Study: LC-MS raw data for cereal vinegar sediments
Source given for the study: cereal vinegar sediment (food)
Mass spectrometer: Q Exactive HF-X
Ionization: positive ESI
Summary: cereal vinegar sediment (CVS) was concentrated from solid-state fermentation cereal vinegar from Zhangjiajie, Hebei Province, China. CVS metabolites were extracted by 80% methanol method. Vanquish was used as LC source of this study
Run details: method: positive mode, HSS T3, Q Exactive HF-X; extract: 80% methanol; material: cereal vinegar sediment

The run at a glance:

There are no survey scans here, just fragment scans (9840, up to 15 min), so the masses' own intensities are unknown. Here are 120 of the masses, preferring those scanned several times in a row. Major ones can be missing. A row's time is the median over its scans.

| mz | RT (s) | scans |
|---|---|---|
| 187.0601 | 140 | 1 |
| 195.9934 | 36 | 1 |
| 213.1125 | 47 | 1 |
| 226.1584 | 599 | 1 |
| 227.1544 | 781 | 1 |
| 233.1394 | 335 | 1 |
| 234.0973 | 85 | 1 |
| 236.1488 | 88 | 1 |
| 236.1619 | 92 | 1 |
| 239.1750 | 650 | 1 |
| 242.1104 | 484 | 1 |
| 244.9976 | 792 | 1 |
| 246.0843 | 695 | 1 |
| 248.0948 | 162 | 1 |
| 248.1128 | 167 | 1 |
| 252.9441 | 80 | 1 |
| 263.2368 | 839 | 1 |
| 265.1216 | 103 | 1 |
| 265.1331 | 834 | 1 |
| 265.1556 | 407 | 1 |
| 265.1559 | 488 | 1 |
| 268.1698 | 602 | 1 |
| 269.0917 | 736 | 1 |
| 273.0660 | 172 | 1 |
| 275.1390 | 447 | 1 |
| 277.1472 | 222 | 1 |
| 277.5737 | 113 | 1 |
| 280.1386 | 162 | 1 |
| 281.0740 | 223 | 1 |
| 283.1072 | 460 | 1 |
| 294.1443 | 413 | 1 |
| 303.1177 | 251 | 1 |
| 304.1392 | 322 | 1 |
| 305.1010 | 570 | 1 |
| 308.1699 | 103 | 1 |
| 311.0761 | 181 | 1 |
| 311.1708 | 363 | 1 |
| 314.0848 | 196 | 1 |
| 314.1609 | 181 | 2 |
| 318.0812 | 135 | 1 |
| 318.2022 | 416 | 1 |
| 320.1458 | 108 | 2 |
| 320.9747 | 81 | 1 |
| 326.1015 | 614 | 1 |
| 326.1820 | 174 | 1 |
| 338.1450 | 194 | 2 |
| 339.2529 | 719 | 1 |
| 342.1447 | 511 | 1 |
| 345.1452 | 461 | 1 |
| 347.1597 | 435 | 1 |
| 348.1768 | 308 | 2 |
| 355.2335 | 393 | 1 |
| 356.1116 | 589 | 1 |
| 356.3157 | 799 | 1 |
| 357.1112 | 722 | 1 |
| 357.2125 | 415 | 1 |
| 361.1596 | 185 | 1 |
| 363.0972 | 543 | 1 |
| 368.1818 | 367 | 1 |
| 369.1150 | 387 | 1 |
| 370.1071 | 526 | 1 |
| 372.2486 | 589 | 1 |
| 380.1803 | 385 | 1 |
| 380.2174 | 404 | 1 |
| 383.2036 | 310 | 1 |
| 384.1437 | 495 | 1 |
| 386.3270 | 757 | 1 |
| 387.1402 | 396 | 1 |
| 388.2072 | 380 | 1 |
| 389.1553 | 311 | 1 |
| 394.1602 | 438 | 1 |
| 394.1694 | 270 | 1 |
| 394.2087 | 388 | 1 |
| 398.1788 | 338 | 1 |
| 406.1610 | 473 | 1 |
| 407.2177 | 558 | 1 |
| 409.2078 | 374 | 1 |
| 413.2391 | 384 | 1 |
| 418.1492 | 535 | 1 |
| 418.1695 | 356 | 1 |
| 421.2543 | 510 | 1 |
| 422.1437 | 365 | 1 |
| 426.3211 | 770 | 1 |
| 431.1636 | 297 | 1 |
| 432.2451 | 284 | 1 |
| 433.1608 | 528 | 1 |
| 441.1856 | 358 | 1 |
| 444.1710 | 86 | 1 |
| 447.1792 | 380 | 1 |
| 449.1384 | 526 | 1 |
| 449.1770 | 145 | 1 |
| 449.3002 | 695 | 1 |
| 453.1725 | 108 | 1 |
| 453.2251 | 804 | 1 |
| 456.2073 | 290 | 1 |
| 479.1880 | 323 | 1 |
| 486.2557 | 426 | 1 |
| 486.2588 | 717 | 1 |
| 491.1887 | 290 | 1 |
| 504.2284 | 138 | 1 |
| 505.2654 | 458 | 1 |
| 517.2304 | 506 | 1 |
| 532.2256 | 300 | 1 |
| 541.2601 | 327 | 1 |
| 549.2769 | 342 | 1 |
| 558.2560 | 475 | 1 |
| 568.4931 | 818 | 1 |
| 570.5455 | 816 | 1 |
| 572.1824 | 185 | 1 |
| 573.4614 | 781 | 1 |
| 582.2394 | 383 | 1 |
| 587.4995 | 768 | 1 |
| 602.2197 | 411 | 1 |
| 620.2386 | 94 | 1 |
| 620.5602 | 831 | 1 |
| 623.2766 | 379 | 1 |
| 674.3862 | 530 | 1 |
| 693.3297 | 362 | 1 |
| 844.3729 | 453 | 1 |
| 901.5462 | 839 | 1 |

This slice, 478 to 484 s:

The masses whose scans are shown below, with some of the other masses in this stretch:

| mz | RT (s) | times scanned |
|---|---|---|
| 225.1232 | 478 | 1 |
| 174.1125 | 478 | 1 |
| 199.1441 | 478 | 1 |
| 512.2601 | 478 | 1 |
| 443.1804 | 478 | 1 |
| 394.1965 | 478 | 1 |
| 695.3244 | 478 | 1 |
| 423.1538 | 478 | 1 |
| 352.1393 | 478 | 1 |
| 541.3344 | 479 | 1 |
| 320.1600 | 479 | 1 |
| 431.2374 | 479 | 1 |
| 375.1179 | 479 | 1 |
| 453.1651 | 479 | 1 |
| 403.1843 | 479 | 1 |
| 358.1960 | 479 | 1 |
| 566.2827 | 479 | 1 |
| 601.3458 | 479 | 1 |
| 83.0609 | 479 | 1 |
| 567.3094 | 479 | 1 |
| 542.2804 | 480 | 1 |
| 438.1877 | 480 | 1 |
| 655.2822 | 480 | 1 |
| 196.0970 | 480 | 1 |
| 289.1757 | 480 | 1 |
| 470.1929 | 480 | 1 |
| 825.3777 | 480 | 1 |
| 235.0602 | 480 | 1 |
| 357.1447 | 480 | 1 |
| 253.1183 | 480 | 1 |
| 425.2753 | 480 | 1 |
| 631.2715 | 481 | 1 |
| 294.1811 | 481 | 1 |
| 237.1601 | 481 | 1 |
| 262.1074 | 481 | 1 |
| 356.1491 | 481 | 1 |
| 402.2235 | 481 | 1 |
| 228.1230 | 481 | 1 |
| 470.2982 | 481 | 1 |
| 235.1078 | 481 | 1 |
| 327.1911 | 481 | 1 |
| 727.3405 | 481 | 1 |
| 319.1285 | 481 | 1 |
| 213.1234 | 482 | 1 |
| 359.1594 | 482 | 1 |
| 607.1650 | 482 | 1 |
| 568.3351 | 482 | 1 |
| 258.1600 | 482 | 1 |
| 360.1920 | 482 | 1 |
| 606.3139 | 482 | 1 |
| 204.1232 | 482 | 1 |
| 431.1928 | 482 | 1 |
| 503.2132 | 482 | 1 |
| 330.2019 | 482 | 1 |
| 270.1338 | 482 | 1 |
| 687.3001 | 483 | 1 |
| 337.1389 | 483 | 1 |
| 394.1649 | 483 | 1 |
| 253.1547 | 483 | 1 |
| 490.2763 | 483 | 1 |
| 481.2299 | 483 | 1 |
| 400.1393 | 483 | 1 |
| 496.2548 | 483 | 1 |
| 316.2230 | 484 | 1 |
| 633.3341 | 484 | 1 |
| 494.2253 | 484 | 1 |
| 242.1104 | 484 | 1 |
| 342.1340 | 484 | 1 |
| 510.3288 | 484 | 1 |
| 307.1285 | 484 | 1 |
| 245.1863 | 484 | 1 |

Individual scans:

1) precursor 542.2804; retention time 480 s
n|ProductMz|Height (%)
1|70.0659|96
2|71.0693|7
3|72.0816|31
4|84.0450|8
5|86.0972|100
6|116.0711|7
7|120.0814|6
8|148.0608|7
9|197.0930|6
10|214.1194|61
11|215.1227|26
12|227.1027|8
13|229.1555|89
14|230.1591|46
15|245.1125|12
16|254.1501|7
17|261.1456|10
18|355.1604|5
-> Low-mass fragments fit 120.0814 C8H10N+, 116.0711 C5H10NO2+, 86.0972 C5H12N+, 84.0450 C4H6NO+, 72.0816 C4H10N+, 70.0659 C4H8N+. Possible markers: 86.0972 (leucine or isoleucine immonium), 70.0659 (proline immonium).

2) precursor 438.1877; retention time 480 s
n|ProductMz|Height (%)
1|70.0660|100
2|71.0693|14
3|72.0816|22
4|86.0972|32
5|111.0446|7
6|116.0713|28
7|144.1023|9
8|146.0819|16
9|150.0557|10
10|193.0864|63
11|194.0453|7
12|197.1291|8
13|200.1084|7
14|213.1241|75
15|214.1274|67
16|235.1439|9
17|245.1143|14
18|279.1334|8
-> Tentative composition C20H28N3O8+.
Peak formulas, by exact mass: m/z 245.1143 C10H17N2O5+; m/z 213.1241 C10H17N2O3+; m/z 200.1084 C13H14NO+; m/z 197.1291 C10H17N2O2+; m/z 194.0453 C9H8NO4+; m/z 193.0864 C11H13O3+; m/z 150.0557 C8H8NO2+; m/z 146.0819 C6H12NO3+; m/z 144.1023 C7H14NO2+; m/z 116.0713 C5H10NO2+; m/z 111.0446 C6H7O2+; m/z 86.0972 C5H12N+; m/z 72.0816 C4H10N+; m/z 70.0660 C4H8N+

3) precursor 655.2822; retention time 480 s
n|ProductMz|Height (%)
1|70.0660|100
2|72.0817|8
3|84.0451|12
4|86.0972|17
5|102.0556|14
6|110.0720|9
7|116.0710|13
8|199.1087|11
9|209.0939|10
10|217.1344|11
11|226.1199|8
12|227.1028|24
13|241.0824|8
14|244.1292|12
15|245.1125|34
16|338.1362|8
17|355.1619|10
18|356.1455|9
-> Low-mass fragments fit 116.0710 C5H10NO2+, 110.0720 C5H8N3+, 102.0556 C4H8NO2+, 86.0972 C5H12N+, 84.0451 C4H6NO+, 70.0660 C4H8N+. Possible markers: 86.0972 (leucine or isoleucine immonium), 70.0660 (proline immonium).

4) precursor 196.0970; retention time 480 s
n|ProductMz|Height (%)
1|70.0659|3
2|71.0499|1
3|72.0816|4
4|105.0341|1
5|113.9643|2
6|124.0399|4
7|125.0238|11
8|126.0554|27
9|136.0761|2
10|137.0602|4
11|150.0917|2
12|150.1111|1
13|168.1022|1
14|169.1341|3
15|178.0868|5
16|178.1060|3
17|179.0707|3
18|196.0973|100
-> Likely formula C10H13NO3 ([M+H]+, ion C10H14NO3+).
Peak formulas, by exact mass: m/z 196.0973 C10H14NO3+ (precursor); m/z 179.0707 C10H11O3+; m/z 178.0868 C10H12NO2+; m/z 168.1022 C9H14NO2+; m/z 150.0917 C9H12NO+; m/z 137.0602 C8H9O2+; m/z 136.0761 C8H10NO+; m/z 126.0554 C6H8NO2+; m/z 125.0238 C6H5O3+; m/z 124.0399 C6H6NO2+; m/z 105.0341 C7H5O+; m/z 72.0816 C4H10N+; m/z 70.0659 C4H8N+

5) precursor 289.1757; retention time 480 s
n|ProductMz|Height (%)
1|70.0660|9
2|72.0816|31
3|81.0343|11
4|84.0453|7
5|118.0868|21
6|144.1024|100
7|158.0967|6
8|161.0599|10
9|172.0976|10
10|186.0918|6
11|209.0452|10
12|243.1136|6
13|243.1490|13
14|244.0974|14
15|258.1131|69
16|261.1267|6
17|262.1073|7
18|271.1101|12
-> Likely formula C13H24N2O5 ([M+H]+, ion C13H25N2O5+). Likely class: Carboxylic acids and derivatives.
Peak formulas, by exact mass: m/z 186.0918 C12H12NO+; m/z 172.0976 C8H14NO3+; m/z 161.0599 C10H9O2+; m/z 158.0967 C11H12N+; m/z 144.1024 C7H14NO2+; m/z 118.0868 C5H12NO2+; m/z 84.0453 C4H6NO+; m/z 81.0343 C5H5O+; m/z 72.0816 C4H10N+; m/z 70.0660 C4H8N+

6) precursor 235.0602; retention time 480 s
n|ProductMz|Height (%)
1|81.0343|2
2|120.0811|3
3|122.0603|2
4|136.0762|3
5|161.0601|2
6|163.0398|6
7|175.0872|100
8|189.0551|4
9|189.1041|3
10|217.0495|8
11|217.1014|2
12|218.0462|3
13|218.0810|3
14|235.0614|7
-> Tentative composition C12H11O5+. Much of the strong signal is not assigned to this ion.

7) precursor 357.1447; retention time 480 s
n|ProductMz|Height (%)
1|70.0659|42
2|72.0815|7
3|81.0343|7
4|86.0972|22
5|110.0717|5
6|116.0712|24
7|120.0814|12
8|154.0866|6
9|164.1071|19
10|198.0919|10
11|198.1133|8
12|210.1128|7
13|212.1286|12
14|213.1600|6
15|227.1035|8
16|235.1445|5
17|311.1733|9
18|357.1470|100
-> Tentative composition C19H21N2O5+.
Peak formulas, by exact mass: m/z 357.1470 C19H21N2O5+ (precursor); m/z 227.1035 C10H15N2O4+; m/z 210.1128 C11H16NO3+; m/z 198.1133 C10H16NO3+; m/z 198.0919 C13H12NO+; m/z 164.1071 C10H14NO+; m/z 154.0866 C8H12NO2+; m/z 120.0814 C8H10N+; m/z 116.0712 C5H10NO2+; m/z 86.0972 C5H12N+; m/z 81.0343 C5H5O+; m/z 72.0815 C4H10N+; m/z 70.0659 C4H8N+

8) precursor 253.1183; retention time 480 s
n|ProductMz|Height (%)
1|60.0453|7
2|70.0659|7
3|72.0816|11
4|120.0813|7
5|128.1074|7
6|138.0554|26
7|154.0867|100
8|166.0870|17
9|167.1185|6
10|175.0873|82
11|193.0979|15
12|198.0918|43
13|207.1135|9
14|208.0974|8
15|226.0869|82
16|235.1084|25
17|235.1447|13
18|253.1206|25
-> Likely formula C12H16N2O4 ([M+H]+, ion C12H17N2O4+).
Peak formulas, by exact mass: m/z 253.1206 C12H17N2O4+ (precursor); m/z 235.1084 C12H15N2O3+; m/z 208.0974 C11H14NO3+; m/z 207.1135 C11H15N2O2+; m/z 193.0979 C10H13N2O2+; m/z 175.0873 C10H11N2O+; m/z 167.1185 C9H15N2O+; m/z 166.0870 C9H12NO2+; m/z 154.0867 C8H12NO2+; m/z 138.0554 C7H8NO2+; m/z 128.1074 C7H14NO+; m/z 120.0813 C8H10N+; m/z 72.0816 C4H10N+; m/z 70.0659 C4H8N+; m/z 60.0453 C2H6NO+

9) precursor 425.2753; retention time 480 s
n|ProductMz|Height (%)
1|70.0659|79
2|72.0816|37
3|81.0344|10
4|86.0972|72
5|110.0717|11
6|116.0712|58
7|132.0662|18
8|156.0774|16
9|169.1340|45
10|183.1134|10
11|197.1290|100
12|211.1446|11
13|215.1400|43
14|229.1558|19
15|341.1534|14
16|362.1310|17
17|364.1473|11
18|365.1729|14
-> Likely formula C21H36N4O5 ([M+H]+, ion C21H37N4O5+).
Peak formulas, by exact mass: m/z 229.1558 C11H21N2O3+; m/z 215.1400 C10H19N2O3+; m/z 211.1446 C11H19N2O2+; m/z 197.1290 C10H17N2O2+; m/z 183.1134 C9H15N2O2+; m/z 169.1340 C9H17N2O+; m/z 156.0774 C6H10N3O2+; m/z 132.0662 C5H10NO3+; m/z 116.0712 C5H10NO2+; m/z 110.0717 C5H8N3+; m/z 86.0972 C5H12N+; m/z 81.0344 C5H5O+; m/z 72.0816 C4H10N+; m/z 70.0659 C4H8N+

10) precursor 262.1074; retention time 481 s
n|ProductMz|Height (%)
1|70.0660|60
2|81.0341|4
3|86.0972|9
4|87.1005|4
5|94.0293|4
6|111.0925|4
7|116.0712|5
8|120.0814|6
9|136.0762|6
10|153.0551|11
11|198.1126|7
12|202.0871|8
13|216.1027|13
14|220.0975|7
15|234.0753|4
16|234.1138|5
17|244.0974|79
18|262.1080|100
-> The ion is C14H16NO4+.
Peak formulas, by exact mass: m/z 262.1080 C14H16NO4+ (precursor); m/z 244.0974 C14H14NO3+; m/z 234.1138 C13H16NO3+; m/z 220.0975 C12H14NO3+; m/z 216.1027 C13H14NO2+; m/z 202.0871 C12H12NO2+; m/z 153.0551 C8H9O3+; m/z 136.0762 C8H10NO+; m/z 120.0814 C8H10N+; m/z 116.0712 C5H10NO2+; m/z 94.0293 C5H4NO+; m/z 81.0341 C5H5O+; m/z 70.0660 C4H8N+

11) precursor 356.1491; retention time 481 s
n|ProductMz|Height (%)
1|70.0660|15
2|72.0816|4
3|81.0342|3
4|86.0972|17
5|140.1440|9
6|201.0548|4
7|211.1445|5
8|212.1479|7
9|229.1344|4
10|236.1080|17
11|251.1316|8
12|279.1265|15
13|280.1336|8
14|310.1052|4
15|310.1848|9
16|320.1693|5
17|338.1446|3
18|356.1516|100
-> Formula candidates: C20H22NO5+ 0.92. If right, neutral C20H21NO5, [M+H]+. If C20H22NO5+: peaks explained: 280.1336 C18H18NO2+, 236.1080 C16H14NO+, 201.0548 C12H9O3+, 86.0972 C5H12N+, 81.0342 C5H5O+, 72.0816 C4H10N+, 70.0660 C4H8N+.

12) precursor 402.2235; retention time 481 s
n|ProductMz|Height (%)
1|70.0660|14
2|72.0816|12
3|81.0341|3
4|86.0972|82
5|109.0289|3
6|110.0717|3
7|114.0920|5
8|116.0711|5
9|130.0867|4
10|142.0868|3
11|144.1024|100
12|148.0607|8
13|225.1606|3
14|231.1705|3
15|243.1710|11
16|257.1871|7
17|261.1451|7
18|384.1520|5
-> Likely formula C18H31N3O7 ([M+H]+, ion C18H32N3O7+).
Peak formulas, by exact mass: m/z 261.1451 C11H21N2O5+; m/z 257.1871 C13H25N2O3+; m/z 243.1710 C12H23N2O3+; m/z 148.0607 C5H10NO4+; m/z 144.1024 C7H14NO2+; m/z 116.0711 C5H10NO2+; m/z 114.0920 C6H12NO+; m/z 86.0972 C5H12N+; m/z 72.0816 C4H10N+; m/z 70.0660 C4H8N+

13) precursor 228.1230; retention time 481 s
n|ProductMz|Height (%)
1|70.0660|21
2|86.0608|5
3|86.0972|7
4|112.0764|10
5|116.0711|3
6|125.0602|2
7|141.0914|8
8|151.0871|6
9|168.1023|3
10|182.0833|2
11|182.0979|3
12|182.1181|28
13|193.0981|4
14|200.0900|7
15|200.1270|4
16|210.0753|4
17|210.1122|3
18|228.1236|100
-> Likely formula C11H17NO4 ([M+H]+, ion C11H18NO4+). Likely class: Carboxylic acids and derivatives.
Peak formulas, by exact mass: m/z 228.1236 C11H18NO4+ (precursor); m/z 182.1181 C10H16NO2+; m/z 168.1023 C9H14NO2+; m/z 141.0914 C8H13O2+; m/z 125.0602 C7H9O2+; m/z 116.0711 C5H10NO2+; m/z 112.0764 C6H10NO+; m/z 86.0972 C5H12N+; m/z 86.0608 C4H8NO+; m/z 70.0660 C4H8N+

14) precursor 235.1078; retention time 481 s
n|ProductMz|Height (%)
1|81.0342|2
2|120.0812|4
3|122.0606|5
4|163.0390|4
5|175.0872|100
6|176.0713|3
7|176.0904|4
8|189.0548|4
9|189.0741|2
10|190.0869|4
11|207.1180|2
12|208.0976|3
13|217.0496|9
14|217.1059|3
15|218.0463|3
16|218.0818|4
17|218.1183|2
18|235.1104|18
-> The ion is C12H15N2O3+.
Peak formulas, by exact mass: m/z 235.1104 C12H15N2O3+ (precursor); m/z 218.0818 C12H12NO3+; m/z 190.0869 C11H12NO2+; m/z 175.0872 C10H11N2O+; m/z 122.0606 C7H8NO+

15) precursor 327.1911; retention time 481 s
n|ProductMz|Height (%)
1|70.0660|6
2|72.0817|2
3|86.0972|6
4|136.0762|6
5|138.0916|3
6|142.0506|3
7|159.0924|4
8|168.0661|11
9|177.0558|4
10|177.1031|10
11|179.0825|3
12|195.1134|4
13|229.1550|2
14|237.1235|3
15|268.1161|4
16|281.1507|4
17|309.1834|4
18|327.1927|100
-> Tentative composition C16H27N2O5+.
Peak formulas, by exact mass: m/z 327.1927 C16H27N2O5+ (precursor); m/z 281.1507 C14H21N2O4+; m/z 237.1235 C12H17N2O3+; m/z 229.1550 C11H21N2O3+; m/z 195.1134 C10H15N2O2+; m/z 179.0825 C9H11N2O2+; m/z 177.1031 C10H13N2O+; m/z 177.0558 C10H9O3+; m/z 168.0661 C8H10NO3+; m/z 159.0924 C10H11N2+; m/z 142.0506 C6H8NO3+; m/z 138.0916 C8H12NO+; m/z 136.0762 C8H10NO+; m/z 86.0972 C5H12N+; m/z 72.0817 C4H10N+; m/z 70.0660 C4H8N+

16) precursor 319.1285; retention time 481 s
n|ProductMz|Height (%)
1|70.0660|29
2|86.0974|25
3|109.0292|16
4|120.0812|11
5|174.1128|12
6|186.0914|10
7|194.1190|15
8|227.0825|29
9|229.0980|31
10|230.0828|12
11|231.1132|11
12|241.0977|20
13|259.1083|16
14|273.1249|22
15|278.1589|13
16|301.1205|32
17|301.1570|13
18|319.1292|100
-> Tentative composition C16H19N2O5+.
Peak formulas, by exact mass: m/z 319.1292 C16H19N2O5+ (precursor); m/z 301.1205 C16H17N2O4+; m/z 273.1249 C15H17N2O3+; m/z 259.1083 C14H15N2O3+; m/z 241.0977 C14H13N2O2+; m/z 231.1132 C13H15N2O2+; m/z 230.0828 C13H12NO3+; m/z 229.0980 C13H13N2O2+; m/z 227.0825 C13H11N2O2+; m/z 194.1190 C11H16NO2+; m/z 186.0914 C12H12NO+; m/z 120.0812 C8H10N+; m/z 109.0292 C6H5O2+; m/z 86.0974 C5H12N+; m/z 70.0660 C4H8N+

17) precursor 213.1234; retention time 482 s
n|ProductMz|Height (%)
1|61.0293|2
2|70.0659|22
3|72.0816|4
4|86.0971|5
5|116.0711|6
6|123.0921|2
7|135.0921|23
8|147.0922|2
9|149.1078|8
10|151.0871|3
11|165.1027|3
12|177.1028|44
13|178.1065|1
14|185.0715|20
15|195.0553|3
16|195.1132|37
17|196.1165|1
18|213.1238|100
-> The ion is C10H17N2O3+. Likely class: Diazines. May be an in-source fragment.
Peak formulas, by exact mass: m/z 213.1238 C10H17N2O3+ (precursor); m/z 195.1132 C10H15N2O2+; m/z 177.1028 C10H13N2O+; m/z 165.1027 C9H13N2O+; m/z 151.0871 C8H11N2O+; m/z 149.1078 C9H13N2+; m/z 147.0922 C9H11N2+; m/z 135.0921 C8H11N2+; m/z 123.0921 C7H11N2+; m/z 116.0711 C5H10NO2+; m/z 86.0971 C5H12N+; m/z 72.0816 C4H10N+; m/z 70.0659 C4H8N+; m/z 61.0293 C2H5O2+

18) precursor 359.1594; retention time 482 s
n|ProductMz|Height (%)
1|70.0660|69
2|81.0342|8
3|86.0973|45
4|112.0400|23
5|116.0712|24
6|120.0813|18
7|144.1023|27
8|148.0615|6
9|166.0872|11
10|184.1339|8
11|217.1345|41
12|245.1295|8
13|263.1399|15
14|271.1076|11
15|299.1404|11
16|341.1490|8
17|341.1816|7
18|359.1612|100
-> Formula only (level 4): C19H22N2O5, [M+H]+.
Peak formulas, by exact mass: m/z 359.1612 C19H23N2O5+ (precursor); m/z 299.1404 C17H19N2O3+; m/z 263.1399 C14H19N2O3+; m/z 245.1295 C14H17N2O2+; m/z 217.1345 C13H17N2O+; m/z 184.1339 C10H18NO2+; m/z 166.0872 C9H12NO2+; m/z 148.0615 C5H10NO4+; m/z 144.1023 C7H14NO2+; m/z 120.0813 C8H10N+; m/z 116.0712 C5H10NO2+; m/z 112.0400 C5H6NO2+; m/z 86.0973 C5H12N+; m/z 81.0342 C5H5O+; m/z 70.0660 C4H8N+

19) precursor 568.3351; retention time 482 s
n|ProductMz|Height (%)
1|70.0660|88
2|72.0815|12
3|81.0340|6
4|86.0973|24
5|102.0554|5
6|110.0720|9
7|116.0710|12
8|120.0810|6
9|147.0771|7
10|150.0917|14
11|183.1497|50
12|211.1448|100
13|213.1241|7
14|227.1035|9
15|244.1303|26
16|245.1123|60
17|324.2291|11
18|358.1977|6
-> Likely formula C27H45N5O8 ([M+H]+, ion C27H46N5O8+).
Peak formulas, by exact mass: m/z 324.2291 C17H30N3O3+; m/z 245.1123 C8H15N5O4+•; m/z 244.1303 C10H18N3O4+; m/z 227.1035 C10H15N2O4+; m/z 213.1241 C10H17N2O3+; m/z 211.1448 C11H19N2O2+; m/z 183.1497 C10H19N2O+; m/z 150.0917 C9H12NO+; m/z 147.0771 C5H11N2O3+; m/z 120.0810 C8H10N+; m/z 116.0710 C5H10NO2+; m/z 110.0720 C5H8N3+; m/z 102.0554 C4H8NO2+; m/z 86.0973 C5H12N+; m/z 81.0340 C5H5O+; m/z 72.0815 C4H10N+; m/z 70.0660 C4H8N+

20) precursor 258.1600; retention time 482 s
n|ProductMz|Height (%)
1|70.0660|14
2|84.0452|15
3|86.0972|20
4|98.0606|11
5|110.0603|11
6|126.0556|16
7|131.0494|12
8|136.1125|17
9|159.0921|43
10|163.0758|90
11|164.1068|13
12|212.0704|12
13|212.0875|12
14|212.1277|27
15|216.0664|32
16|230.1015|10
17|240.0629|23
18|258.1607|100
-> Low-mass fragments fit 159.0921 C10H11N2+, 136.1125 C9H14N+, 131.0494 C9H7O+, 110.0603 C6H8NO+, 98.0606 C5H8NO+, 86.0972 C5H12N+, 84.0452 C4H6NO+, 70.0660 C4H8N+. Possible markers: 159.0921 (tryptophan immonium), 86.0972 (leucine or isoleucine immonium), 84.0452 (glutamate or glutamine fragment).

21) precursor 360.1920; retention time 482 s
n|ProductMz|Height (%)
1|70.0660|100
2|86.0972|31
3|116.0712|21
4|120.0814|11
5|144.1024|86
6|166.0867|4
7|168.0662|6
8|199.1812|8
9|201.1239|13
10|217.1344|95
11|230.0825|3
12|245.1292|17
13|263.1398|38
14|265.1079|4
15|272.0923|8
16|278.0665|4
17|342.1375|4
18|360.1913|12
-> The ion is C19H26N3O4+. Likely class: Polypeptides.
Peak formulas, by exact mass: m/z 360.1913 C19H26N3O4+ (precursor); m/z 272.0923 C15H14NO4+; m/z 263.1398 C14H19N2O3+; m/z 245.1292 C14H17N2O2+; m/z 217.1344 C13H17N2O+; m/z 201.1239 C9H17N2O3+; m/z 168.0662 C8H10NO3+; m/z 144.1024 C7H14NO2+; m/z 120.0814 C8H10N+; m/z 116.0712 C5H10NO2+; m/z 86.0972 C5H12N+; m/z 70.0660 C4H8N+

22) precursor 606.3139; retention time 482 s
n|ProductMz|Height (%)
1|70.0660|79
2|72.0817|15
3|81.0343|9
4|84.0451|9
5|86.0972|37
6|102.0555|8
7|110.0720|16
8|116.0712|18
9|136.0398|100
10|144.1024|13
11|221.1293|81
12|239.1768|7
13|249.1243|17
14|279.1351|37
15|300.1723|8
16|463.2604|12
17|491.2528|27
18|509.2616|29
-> Low-mass fragments fit 144.1024 C7H14NO2+, 116.0712 C5H10NO2+, 110.0720 C5H8N3+, 102.0555 C4H8NO2+, 86.0972 C5H12N+, 84.0451 C4H6NO+, 81.0343 C5H5O+, 70.0660 C4H8N+. Possible markers: 110.0720 (histidine immonium), 86.0972 (leucine or isoleucine immonium), 70.0660 (proline immonium). Formula candidates: C29H44N5O9+ 0.10.

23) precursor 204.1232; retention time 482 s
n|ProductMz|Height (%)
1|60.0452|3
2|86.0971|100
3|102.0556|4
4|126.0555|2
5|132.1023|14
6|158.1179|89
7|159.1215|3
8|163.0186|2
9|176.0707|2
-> The ion is C9H18NO4+. Likely class: Carboxylic acids and derivatives.
Peak formulas, by exact mass: m/z 158.1179 C8H16NO2+; m/z 132.1023 C6H14NO2+; m/z 86.0971 C5H12N+

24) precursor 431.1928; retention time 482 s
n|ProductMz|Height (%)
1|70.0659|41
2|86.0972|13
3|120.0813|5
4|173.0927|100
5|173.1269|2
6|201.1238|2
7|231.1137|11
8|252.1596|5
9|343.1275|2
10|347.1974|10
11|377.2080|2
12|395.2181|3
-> Low-mass fragments fit 173.0927 C7H13N2O3+, 86.0972 C5H12N+, 70.0659 C4H8N+. Possible markers: 70.0659 (proline immonium). Formula candidates: C21H27N4O6+ 0.17.

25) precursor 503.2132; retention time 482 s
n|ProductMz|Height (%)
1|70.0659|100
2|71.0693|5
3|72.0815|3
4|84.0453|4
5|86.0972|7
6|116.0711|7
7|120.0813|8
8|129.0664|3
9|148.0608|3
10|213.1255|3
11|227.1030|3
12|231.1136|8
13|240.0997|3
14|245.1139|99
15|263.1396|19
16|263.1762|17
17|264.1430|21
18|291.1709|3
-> Likely formula C24H30N4O8 ([M+H]+, ion C24H31N4O8+).
Peak formulas, by exact mass: m/z 263.1762 C15H23N2O2+; m/z 263.1396 C14H19N2O3+; m/z 245.1139 C10H17N2O5+; m/z 231.1136 C13H15N2O2+; m/z 120.0813 C8H10N+; m/z 116.0711 C5H10NO2+; m/z 86.0972 C5H12N+; m/z 70.0659 C4H8N+

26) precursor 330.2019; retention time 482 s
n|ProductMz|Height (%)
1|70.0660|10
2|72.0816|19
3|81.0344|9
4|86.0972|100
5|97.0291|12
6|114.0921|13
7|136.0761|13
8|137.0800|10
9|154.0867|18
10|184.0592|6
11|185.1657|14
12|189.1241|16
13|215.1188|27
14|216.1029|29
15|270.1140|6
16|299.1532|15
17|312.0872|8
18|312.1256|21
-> The ion is C15H28N3O5+. This ion alone may not settle the call.
Peak formulas, by exact mass: m/z 216.1029 C13H14NO2+; m/z 215.1188 C13H15N2O+; m/z 189.1241 C8H17N2O3+; m/z 185.1657 C10H21N2O+; m/z 154.0867 C8H12NO2+; m/z 136.0761 C8H10NO+; m/z 114.0921 C6H12NO+; m/z 97.0291 C5H5O2+; m/z 86.0972 C5H12N+; m/z 81.0344 C5H5O+; m/z 72.0816 C4H10N+; m/z 70.0660 C4H8N+

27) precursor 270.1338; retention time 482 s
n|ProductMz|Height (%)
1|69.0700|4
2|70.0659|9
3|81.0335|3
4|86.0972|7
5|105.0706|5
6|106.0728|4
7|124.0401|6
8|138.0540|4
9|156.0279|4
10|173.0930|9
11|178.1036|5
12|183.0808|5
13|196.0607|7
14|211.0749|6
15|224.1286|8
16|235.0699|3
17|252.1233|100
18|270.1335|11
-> Tentative composition C13H20NO5+.
Peak formulas, by exact mass: m/z 270.1335 C13H20NO5+ (precursor); m/z 252.1233 C13H18NO4+; m/z 224.1286 C12H18NO3+; m/z 196.0607 C9H10NO4+; m/z 124.0401 C6H6NO2+; m/z 105.0706 C8H9+; m/z 86.0972 C5H12N+; m/z 70.0659 C4H8N+; m/z 69.0700 C5H9+

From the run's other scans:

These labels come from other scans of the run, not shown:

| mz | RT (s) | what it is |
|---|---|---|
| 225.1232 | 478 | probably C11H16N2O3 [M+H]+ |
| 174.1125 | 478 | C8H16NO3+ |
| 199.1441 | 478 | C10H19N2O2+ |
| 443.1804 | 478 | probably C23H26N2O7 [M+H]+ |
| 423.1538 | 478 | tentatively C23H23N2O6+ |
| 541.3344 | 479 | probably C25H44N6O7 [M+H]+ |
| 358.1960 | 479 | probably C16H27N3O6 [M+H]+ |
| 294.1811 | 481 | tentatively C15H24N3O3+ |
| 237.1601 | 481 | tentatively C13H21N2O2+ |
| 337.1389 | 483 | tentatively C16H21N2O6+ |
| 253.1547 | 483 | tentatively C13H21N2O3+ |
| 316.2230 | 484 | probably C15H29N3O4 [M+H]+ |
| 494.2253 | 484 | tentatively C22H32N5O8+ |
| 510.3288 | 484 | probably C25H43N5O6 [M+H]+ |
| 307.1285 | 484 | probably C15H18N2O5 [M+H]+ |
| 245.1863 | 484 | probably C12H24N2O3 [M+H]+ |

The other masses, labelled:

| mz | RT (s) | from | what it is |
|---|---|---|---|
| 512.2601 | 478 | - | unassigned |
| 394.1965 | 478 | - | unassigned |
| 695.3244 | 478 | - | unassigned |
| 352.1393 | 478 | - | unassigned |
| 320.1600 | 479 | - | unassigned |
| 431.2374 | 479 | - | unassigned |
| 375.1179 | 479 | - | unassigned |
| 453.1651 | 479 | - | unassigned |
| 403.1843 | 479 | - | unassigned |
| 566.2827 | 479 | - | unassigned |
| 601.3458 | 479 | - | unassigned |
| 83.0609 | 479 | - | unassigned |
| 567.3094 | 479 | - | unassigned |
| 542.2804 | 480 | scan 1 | unassigned |
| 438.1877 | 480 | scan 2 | tentatively C20H28N3O8+ |
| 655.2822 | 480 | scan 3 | unassigned |
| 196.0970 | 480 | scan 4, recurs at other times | probably C10H13NO3 [M+H]+ (perhaps background, or a peak's tail) |
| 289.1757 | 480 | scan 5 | probably C13H24N2O5 [M+H]+ |
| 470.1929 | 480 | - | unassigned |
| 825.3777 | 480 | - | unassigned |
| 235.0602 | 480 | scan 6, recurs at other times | tentatively C12H11O5+ (the spectrum may be mixed) (perhaps background, or a peak's tail) |
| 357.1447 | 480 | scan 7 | tentatively C19H21N2O5+ |
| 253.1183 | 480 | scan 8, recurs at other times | probably C12H16N2O4 [M+H]+ (perhaps background, or a peak's tail) |
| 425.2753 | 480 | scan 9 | probably C21H36N4O5 [M+H]+ |
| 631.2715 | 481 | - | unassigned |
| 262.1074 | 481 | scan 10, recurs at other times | C14H16NO4+ (perhaps background, or a peak's tail) |
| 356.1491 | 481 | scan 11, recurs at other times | unassigned (perhaps background, or a peak's tail) |
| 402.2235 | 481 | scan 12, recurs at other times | probably C18H31N3O7 [M+H]+ (perhaps background, or a peak's tail) |
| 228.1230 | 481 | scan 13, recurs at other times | probably C11H17NO4 [M+H]+ (perhaps background, or a peak's tail) |
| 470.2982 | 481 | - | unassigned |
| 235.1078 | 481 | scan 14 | C12H15N2O3+ |
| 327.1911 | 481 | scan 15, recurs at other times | tentatively C16H27N2O5+ (perhaps background, or a peak's tail) |
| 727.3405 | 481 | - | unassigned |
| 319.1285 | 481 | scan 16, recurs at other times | tentatively C16H19N2O5+ (perhaps background, or a peak's tail) |
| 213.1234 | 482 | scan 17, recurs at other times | C10H17N2O3+ (perhaps background, or a peak's tail) |
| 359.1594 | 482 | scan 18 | probably C19H22N2O5 [M+H]+ |
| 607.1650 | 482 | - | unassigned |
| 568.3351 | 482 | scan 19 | probably C27H45N5O8 [M+H]+ |
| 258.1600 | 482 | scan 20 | unassigned |
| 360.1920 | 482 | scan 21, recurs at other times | C19H26N3O4+ (perhaps background, or a peak's tail) |
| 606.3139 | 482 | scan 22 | unassigned |
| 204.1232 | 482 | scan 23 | C9H18NO4+ |
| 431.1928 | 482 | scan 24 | unassigned |
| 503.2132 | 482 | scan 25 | probably C24H30N4O8 [M+H]+ |
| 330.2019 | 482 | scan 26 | probably C15H28N3O5+ |
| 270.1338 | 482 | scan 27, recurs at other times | tentatively C13H20NO5+ (perhaps background, or a peak's tail) |
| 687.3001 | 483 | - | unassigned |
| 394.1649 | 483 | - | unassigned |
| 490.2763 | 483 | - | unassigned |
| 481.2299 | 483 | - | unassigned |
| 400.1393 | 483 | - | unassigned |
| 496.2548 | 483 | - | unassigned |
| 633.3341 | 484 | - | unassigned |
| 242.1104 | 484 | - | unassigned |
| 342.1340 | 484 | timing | probably [M+H-NH3]+ of the molecule that gives 359.1594 (C19H22N2O5) |

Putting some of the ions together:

- At 482 s, 2 masses probably come from one molecule, C19H22N2O5: 359.1594 [M+H]+ and 342.1340 [M+H-NH3]+.